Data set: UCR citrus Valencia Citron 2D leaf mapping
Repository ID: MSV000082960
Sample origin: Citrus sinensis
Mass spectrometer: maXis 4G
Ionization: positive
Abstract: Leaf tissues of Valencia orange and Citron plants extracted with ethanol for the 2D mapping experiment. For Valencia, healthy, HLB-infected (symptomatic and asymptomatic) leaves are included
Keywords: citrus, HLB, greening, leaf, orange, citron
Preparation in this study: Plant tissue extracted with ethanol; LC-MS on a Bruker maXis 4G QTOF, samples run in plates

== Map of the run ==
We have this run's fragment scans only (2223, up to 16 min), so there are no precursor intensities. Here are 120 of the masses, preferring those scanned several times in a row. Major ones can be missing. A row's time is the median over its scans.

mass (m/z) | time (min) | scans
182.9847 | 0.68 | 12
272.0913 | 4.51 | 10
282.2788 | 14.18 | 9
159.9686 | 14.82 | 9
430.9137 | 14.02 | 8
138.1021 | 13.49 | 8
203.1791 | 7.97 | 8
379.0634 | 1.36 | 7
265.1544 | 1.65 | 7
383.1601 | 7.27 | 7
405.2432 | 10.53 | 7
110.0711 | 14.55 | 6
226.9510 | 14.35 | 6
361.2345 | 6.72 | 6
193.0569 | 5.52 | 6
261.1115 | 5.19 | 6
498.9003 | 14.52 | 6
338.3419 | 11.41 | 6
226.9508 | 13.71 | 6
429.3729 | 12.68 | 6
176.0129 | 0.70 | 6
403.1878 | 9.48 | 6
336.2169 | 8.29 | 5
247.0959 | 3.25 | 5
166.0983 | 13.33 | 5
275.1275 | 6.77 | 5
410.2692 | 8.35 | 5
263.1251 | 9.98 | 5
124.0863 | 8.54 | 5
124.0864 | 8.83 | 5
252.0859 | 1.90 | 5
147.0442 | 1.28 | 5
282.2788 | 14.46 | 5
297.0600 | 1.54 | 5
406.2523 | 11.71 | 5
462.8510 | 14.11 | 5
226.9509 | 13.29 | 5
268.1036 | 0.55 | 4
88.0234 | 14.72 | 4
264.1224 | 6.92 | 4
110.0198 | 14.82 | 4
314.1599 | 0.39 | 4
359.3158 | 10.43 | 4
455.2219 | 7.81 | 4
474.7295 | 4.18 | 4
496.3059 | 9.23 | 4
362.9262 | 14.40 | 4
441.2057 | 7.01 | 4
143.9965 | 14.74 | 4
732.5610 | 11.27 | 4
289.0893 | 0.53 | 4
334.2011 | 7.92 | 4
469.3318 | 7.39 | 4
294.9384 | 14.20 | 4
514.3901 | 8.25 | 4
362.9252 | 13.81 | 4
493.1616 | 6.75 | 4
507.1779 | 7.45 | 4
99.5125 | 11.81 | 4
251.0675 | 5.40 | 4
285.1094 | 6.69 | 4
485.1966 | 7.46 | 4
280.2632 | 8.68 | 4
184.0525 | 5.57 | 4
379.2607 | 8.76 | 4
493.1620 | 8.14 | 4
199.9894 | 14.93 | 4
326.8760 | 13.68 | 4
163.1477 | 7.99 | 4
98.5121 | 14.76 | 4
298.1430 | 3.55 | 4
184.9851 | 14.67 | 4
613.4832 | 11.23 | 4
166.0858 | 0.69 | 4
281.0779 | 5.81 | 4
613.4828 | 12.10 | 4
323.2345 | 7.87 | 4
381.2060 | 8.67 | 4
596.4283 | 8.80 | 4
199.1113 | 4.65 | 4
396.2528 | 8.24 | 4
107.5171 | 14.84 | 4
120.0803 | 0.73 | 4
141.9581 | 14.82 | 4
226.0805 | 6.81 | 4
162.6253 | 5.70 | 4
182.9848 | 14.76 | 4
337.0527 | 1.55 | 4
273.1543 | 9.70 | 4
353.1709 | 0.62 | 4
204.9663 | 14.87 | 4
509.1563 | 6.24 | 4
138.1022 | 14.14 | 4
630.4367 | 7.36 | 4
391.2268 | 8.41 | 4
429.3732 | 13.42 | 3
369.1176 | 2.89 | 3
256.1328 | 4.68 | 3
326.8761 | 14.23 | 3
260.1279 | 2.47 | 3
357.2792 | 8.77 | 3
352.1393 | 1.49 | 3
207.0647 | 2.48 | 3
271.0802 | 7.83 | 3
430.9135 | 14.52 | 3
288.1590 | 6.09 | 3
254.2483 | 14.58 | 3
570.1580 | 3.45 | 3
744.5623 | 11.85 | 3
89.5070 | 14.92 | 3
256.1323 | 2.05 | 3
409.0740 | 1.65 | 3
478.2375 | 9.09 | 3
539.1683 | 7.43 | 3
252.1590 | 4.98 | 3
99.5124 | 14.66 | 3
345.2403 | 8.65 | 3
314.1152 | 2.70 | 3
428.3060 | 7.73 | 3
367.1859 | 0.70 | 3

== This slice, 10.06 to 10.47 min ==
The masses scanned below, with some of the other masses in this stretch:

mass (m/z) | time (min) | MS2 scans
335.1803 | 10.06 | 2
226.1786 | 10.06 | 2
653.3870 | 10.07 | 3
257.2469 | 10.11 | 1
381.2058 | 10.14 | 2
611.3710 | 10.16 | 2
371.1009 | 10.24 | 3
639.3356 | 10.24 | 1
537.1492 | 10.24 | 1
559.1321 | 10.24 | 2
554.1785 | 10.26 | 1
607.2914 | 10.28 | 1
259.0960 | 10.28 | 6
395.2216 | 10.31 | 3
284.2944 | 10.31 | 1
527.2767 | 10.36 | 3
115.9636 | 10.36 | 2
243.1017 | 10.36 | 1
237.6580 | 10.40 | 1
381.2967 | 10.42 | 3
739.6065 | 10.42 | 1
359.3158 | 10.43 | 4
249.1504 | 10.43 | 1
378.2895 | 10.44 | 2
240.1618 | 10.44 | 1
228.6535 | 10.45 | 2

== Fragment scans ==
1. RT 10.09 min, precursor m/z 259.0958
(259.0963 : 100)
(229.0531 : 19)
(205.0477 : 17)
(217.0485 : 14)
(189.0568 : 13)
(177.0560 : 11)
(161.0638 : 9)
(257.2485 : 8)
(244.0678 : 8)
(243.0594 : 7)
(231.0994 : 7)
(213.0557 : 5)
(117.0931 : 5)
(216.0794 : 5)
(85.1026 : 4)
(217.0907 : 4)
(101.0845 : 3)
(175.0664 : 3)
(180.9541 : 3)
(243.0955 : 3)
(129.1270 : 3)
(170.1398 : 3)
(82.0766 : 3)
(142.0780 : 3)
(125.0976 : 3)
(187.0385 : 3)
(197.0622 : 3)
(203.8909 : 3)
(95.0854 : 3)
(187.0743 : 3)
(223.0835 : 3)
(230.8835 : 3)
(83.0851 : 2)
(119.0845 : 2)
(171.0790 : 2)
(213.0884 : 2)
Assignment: The ion is C15H15O4+.

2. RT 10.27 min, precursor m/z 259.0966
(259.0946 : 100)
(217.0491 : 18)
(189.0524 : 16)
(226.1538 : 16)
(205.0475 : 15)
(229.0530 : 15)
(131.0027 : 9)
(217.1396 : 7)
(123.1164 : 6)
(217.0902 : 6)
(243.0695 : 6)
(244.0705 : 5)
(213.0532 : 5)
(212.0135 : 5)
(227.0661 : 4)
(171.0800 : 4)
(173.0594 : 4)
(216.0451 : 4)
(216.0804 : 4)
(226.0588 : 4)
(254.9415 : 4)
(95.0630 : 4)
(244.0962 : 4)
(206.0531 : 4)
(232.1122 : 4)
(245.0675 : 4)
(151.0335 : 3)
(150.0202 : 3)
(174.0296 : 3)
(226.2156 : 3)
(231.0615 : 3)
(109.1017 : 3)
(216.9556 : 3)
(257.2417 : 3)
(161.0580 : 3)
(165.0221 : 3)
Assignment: The ion is C15H15O4+.

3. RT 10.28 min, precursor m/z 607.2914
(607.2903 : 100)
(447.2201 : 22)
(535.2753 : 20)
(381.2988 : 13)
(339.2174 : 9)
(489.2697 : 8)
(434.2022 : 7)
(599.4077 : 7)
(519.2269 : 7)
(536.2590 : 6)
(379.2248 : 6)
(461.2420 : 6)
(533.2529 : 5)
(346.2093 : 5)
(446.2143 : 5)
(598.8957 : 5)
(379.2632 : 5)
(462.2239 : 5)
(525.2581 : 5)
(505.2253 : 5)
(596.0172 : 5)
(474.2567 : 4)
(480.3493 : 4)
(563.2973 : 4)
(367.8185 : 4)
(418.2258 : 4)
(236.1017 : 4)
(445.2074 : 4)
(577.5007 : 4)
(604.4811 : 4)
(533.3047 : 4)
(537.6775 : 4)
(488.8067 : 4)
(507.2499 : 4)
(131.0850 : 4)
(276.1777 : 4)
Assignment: Tentative composition C36H39N4O5+. A better scan would help confirm this.

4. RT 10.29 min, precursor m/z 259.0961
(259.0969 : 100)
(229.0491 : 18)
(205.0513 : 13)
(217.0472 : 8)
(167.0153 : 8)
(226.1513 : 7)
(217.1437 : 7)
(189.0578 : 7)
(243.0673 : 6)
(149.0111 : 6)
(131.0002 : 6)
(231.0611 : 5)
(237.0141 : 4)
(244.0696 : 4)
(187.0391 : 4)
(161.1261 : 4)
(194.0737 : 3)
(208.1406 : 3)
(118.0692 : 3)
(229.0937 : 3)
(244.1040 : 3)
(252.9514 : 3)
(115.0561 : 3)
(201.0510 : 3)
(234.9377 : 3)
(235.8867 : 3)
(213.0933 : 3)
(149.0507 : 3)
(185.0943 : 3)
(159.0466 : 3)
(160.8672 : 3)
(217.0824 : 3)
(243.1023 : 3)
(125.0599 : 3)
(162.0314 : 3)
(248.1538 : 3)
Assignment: The ion is C15H15O4+.

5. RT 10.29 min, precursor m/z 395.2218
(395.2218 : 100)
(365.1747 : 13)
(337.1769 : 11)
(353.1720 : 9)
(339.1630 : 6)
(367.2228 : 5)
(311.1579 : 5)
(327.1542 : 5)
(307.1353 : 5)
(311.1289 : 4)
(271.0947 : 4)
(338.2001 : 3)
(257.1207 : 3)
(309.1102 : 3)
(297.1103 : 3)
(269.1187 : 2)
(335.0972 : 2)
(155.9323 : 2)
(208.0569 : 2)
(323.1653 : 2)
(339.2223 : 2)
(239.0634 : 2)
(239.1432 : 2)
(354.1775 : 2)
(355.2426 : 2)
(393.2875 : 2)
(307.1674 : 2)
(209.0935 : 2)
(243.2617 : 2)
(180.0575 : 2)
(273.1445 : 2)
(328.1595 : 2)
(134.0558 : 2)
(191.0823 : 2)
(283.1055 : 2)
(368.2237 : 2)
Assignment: Tentative composition C25H31O4+. A better scan would help confirm this.

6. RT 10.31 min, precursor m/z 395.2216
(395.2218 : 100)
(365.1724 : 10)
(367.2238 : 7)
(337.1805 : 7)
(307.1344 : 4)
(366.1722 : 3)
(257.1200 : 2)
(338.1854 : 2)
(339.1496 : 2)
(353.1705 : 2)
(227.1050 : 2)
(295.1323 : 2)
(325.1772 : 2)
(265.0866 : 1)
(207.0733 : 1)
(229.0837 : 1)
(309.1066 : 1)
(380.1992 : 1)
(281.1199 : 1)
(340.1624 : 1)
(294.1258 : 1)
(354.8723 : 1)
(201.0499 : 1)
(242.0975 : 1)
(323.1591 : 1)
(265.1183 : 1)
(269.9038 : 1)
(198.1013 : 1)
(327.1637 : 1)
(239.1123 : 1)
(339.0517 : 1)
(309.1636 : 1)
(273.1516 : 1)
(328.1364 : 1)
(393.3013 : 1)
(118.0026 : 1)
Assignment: Tentative composition C25H31O4+. A better scan would help confirm this.
Annotated peaks:
- 395.2218: C25H31O4+ precursor
- 380.1992: C24H28O4+•
- 367.2238: C24H31O3+ (loss of CO)
- 365.1724: C23H25O4+ (loss of C2H6)
- 337.1805: C22H25O3+ (loss of C3H6O)
- 325.1772: C21H25O3+ (loss of C4H6O)
- 309.1636: C24H21+
- 295.1323: C19H19O3+
- 294.1258: C19H18O3+•
- 265.0866: C17H13O3+
- 227.1050: C15H15O2+

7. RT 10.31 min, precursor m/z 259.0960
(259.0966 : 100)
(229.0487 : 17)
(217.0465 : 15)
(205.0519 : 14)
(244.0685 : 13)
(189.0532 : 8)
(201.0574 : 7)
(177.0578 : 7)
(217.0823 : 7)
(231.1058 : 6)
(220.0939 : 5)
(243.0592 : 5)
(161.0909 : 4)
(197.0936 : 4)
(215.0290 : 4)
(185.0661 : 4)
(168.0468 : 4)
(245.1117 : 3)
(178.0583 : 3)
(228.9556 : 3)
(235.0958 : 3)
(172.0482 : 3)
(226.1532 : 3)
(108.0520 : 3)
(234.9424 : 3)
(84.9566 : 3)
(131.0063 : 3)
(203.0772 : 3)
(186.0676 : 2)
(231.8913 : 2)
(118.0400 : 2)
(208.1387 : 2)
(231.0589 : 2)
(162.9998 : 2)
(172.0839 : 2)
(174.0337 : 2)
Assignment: The ion is C15H15O4+.

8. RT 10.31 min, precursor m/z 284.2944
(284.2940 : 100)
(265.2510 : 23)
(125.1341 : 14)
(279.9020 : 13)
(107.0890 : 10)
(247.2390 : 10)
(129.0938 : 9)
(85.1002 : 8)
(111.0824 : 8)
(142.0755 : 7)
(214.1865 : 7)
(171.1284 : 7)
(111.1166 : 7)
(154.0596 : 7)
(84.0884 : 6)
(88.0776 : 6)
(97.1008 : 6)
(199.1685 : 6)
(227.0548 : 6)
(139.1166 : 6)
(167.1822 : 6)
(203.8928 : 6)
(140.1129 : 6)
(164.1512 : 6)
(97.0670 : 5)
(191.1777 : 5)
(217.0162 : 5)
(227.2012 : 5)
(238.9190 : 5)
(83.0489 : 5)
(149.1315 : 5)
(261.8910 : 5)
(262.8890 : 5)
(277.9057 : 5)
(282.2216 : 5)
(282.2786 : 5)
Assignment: Tentative composition C18H38NO+.

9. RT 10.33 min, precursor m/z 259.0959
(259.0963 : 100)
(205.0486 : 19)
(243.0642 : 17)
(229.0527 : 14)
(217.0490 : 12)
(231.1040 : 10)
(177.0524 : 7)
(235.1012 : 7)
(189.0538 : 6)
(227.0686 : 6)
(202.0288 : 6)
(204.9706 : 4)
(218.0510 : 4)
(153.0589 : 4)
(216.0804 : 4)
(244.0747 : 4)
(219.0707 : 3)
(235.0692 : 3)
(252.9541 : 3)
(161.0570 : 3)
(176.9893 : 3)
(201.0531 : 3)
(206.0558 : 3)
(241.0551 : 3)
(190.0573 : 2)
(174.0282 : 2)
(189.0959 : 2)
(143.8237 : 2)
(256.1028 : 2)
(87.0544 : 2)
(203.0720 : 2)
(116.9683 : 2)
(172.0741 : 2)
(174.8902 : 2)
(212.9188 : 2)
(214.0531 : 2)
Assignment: Ion C15H15O4+, likely [M+H]+ of C15H14O4; structure open.

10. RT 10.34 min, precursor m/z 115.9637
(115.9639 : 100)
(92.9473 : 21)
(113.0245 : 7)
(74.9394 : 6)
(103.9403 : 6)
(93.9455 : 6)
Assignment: Reads as inorganic or metal-containing ion.

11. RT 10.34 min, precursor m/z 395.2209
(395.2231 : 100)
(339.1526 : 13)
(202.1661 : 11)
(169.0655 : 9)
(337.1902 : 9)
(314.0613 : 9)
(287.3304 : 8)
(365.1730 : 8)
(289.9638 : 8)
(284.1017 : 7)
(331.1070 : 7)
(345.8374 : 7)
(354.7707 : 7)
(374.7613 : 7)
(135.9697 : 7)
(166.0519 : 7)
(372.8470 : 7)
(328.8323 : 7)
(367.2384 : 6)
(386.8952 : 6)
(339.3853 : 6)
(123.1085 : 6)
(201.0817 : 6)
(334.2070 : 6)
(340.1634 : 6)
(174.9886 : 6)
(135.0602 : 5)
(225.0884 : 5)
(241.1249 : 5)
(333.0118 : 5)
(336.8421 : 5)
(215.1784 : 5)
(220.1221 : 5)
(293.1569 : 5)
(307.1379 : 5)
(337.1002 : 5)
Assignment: Tentative composition C25H31O4+. A better scan would help confirm this.

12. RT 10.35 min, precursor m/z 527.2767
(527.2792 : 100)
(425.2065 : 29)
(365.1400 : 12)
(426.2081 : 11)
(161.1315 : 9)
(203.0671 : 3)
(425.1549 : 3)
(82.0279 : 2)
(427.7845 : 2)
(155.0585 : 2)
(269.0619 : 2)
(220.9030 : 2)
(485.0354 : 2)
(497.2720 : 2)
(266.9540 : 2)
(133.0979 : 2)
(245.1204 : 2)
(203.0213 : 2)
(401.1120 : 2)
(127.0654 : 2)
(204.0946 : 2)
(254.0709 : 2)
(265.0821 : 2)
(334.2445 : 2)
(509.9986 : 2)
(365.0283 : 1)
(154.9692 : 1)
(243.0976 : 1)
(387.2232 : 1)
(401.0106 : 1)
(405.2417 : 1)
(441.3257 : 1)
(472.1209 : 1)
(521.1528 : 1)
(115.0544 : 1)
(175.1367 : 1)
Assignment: Fragments with one fitting formula: 161.1315 C12H17+, 82.0279 C4H4NO+. No formula scored well. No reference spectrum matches.

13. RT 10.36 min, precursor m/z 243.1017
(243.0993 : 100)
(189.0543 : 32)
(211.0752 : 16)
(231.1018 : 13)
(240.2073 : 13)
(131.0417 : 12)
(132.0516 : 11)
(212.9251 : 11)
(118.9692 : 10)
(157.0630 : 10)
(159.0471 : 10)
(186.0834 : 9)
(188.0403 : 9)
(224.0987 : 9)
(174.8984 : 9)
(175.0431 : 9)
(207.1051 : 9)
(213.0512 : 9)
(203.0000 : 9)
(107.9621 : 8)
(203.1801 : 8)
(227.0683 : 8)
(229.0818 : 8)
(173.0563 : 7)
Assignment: Tentative composition C15H15O3+.

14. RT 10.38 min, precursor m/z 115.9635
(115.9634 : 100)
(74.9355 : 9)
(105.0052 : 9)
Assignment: Reads as inorganic or metal-containing ion. A better scan would help confirm this.

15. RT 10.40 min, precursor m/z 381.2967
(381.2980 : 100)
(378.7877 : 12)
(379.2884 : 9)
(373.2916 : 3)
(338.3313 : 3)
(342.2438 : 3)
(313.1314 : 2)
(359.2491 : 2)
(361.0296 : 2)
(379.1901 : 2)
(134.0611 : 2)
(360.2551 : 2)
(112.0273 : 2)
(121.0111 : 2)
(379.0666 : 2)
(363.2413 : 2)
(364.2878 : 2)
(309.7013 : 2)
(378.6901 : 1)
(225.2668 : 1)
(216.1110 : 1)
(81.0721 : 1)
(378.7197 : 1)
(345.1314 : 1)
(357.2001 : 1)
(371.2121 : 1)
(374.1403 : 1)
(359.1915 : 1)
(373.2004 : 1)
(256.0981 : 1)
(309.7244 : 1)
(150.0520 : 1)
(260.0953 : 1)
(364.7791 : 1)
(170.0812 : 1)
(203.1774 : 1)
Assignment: The ion is C21H42NaO4+. Another ion of the same compound would help confirm this.

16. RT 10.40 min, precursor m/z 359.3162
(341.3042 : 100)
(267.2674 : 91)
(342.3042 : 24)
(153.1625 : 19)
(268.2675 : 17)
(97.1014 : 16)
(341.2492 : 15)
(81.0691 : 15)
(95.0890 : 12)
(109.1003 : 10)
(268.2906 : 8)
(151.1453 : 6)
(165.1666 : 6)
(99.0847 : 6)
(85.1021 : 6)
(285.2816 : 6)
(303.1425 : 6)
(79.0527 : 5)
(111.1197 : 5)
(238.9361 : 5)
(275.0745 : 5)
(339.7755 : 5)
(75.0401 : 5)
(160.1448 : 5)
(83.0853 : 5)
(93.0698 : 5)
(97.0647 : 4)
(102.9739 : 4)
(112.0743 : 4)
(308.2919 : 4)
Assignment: Ion C21H43O4+, likely [M+H]+ of C21H42O4; structure open. A better scan would help confirm this.
Annotated peaks:
- 341.3042: C21H41O3+ (loss of H2O)
- 267.2674: C18H35O+ (loss of C3H8O3)
- 153.1625: C11H21+
- 109.1003: C8H13+
- 97.1014: C7H13+
- 97.0647: C6H9O+
- 93.0698: C7H9+
- 83.0853: C6H11+
- 81.0691: C6H9+

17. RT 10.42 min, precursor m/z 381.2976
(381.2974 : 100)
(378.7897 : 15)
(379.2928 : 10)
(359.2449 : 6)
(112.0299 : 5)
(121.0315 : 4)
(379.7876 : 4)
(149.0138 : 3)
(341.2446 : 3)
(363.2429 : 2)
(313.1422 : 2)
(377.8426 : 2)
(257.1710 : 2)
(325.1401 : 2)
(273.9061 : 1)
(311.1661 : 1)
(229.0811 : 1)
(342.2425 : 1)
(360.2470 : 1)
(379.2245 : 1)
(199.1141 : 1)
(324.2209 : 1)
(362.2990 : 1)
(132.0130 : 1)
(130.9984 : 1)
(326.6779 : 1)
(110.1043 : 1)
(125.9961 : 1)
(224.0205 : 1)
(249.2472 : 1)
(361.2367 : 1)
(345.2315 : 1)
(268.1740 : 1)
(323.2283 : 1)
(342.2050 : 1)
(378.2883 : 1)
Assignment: Appears at about the same time as scan 16, and the two masses fit one molecule, C21H42O4, as [M+H]+ there and [M+Na]+ here. That would make the ion C21H42NaO4+.

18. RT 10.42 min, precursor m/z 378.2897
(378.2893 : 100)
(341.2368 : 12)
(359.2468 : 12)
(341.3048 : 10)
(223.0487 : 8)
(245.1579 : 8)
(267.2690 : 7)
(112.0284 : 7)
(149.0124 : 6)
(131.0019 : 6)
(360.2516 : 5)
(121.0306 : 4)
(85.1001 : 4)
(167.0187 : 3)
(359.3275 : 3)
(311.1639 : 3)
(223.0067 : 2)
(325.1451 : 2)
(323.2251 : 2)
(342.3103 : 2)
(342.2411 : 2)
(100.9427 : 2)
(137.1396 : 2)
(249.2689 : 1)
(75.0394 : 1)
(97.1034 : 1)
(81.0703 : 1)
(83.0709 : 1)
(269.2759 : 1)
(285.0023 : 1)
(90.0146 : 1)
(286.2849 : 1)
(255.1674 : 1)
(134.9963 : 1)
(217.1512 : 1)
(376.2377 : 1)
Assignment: Fragments with one fitting formula: 85.1001 C6H13+, 81.0703 C6H9+. No formula scored well. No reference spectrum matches.

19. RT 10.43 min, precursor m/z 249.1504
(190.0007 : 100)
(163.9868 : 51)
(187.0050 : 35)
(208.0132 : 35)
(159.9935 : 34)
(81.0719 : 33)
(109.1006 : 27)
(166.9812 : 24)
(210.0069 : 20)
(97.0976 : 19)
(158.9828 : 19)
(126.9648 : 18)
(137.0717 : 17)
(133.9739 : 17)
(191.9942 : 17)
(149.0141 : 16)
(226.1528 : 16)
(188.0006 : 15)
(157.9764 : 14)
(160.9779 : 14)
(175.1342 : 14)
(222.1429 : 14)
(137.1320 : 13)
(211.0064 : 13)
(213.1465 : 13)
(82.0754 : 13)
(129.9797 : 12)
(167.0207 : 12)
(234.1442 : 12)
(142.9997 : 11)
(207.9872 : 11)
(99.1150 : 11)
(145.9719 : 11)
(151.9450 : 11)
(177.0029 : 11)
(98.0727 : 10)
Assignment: No formula scored well. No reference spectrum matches.

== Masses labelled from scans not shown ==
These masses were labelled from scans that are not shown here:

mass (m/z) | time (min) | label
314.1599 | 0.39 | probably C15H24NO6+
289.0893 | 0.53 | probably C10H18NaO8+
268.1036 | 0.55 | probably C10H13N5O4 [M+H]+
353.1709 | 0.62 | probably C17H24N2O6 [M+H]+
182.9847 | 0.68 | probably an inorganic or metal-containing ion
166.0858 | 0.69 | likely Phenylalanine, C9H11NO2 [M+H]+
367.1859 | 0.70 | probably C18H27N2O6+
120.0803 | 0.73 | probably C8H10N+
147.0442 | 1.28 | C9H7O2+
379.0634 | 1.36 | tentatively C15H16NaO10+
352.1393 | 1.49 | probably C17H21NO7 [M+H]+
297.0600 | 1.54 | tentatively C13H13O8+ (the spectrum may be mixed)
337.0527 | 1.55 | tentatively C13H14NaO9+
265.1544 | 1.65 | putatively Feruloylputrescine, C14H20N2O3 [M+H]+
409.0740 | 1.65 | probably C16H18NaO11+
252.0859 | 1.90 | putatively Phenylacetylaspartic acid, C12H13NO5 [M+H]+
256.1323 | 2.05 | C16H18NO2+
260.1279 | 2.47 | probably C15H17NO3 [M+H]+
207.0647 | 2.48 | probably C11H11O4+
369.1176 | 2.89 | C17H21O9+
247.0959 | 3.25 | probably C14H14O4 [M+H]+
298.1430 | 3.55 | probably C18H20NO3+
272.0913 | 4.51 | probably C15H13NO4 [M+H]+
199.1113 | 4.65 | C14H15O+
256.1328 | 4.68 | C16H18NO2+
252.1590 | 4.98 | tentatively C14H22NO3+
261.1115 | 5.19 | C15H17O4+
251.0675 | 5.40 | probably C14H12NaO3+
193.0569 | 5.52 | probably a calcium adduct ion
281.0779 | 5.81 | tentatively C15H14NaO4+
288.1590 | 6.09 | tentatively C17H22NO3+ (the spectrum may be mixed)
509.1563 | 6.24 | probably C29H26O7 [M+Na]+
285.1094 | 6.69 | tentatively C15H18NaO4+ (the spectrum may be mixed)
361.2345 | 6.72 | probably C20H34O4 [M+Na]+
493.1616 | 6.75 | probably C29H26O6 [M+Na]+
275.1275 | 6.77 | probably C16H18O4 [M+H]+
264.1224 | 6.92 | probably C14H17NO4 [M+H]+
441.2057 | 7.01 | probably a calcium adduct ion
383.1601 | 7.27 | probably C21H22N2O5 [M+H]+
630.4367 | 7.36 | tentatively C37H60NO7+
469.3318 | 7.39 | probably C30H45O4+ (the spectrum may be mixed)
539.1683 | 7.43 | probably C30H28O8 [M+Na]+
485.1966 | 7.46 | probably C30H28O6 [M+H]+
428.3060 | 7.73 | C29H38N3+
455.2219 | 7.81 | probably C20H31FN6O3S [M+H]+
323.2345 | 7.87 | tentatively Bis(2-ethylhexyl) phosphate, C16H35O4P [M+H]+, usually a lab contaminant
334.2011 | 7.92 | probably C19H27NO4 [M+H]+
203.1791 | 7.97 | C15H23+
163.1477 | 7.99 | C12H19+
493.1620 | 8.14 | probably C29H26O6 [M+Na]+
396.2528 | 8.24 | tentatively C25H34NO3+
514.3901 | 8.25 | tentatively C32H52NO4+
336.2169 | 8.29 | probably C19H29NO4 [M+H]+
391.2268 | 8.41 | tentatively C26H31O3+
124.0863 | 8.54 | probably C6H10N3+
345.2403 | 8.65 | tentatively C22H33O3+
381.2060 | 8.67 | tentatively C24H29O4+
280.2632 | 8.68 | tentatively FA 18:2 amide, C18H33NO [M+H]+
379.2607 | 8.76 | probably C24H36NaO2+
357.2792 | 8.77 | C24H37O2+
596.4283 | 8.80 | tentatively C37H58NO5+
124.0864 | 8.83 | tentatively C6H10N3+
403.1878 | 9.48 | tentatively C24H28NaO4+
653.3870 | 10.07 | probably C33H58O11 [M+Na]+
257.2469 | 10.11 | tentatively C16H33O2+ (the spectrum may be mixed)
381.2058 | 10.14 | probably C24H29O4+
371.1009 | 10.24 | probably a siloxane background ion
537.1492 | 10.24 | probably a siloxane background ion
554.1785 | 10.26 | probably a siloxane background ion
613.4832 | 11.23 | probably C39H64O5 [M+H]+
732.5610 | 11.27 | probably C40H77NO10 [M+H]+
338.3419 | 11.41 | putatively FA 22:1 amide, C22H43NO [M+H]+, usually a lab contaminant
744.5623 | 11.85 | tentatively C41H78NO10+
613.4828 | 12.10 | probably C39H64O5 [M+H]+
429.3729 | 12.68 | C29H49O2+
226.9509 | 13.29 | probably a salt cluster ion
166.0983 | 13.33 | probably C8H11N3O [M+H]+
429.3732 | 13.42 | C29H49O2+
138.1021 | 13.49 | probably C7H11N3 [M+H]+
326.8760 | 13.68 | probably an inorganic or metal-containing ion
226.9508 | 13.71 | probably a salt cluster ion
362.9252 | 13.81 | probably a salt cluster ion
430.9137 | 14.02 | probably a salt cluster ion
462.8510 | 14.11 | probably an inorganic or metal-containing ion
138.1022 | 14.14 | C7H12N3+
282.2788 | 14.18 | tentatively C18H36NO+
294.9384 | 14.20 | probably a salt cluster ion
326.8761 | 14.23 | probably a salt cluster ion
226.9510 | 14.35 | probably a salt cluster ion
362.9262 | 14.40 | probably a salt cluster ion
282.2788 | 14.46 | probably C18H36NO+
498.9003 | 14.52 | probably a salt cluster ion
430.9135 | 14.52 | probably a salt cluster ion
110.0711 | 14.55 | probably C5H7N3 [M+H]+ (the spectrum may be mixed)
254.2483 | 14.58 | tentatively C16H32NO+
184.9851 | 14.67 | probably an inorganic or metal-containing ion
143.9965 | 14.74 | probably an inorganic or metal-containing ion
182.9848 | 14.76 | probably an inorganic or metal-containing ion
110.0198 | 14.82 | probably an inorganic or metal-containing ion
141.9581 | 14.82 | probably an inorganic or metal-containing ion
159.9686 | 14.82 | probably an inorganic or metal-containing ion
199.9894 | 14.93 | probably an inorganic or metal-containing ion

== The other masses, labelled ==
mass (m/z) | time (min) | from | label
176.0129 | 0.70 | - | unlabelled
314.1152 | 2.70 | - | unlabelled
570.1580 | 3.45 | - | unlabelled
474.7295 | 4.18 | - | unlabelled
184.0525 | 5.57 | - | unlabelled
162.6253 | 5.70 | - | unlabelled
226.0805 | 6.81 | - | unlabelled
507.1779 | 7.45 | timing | probably [M+Na]+ of the molecule that gives 485.1966 (C30H28O6)
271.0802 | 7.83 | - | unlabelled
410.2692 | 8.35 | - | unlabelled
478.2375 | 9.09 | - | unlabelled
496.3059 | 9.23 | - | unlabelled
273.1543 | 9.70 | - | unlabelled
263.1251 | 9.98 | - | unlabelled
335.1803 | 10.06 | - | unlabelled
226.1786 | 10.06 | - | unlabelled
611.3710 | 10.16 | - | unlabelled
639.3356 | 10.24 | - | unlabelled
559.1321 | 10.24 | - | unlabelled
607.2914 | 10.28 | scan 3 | tentatively C36H39N4O5+
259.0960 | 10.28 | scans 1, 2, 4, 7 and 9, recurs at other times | probably C15H14O4 [M+H]+ (perhaps background, or a peak's tail)
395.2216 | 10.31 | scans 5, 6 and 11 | tentatively C25H31O4+
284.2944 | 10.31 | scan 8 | tentatively C18H38NO+
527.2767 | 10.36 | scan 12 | unlabelled
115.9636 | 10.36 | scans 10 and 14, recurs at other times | probably an inorganic or metal-containing ion (perhaps background, or a peak's tail)
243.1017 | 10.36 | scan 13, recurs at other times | tentatively C15H15O3+ (perhaps background, or a peak's tail)
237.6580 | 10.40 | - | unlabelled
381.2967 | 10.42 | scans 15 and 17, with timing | probably [M+Na]+ of the molecule that gives 359.3158 (C21H42O4)
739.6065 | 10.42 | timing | probably [2M+Na]+ of the molecule that gives 359.3158 (C21H42O4)
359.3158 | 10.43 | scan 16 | probably C21H42O4 [M+H]+
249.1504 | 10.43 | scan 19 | unlabelled
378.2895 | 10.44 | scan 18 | unlabelled
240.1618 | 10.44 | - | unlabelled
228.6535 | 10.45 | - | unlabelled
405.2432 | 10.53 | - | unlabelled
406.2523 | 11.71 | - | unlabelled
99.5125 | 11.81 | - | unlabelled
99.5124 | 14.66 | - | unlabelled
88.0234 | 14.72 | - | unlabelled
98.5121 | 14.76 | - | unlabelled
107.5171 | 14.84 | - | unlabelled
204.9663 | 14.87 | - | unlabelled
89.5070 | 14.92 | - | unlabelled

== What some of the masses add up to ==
- At 7.46 min, 2 masses probably come from one molecule, C30H28O6: 485.1966 [M+H]+ and 507.1779 [M+Na]+.
- At 10.43 min, 3 masses probably come from one molecule, C21H42O4: 359.3158 [M+H]+, 381.2967 [M+Na]+ and 739.6065 [2M+Na]+.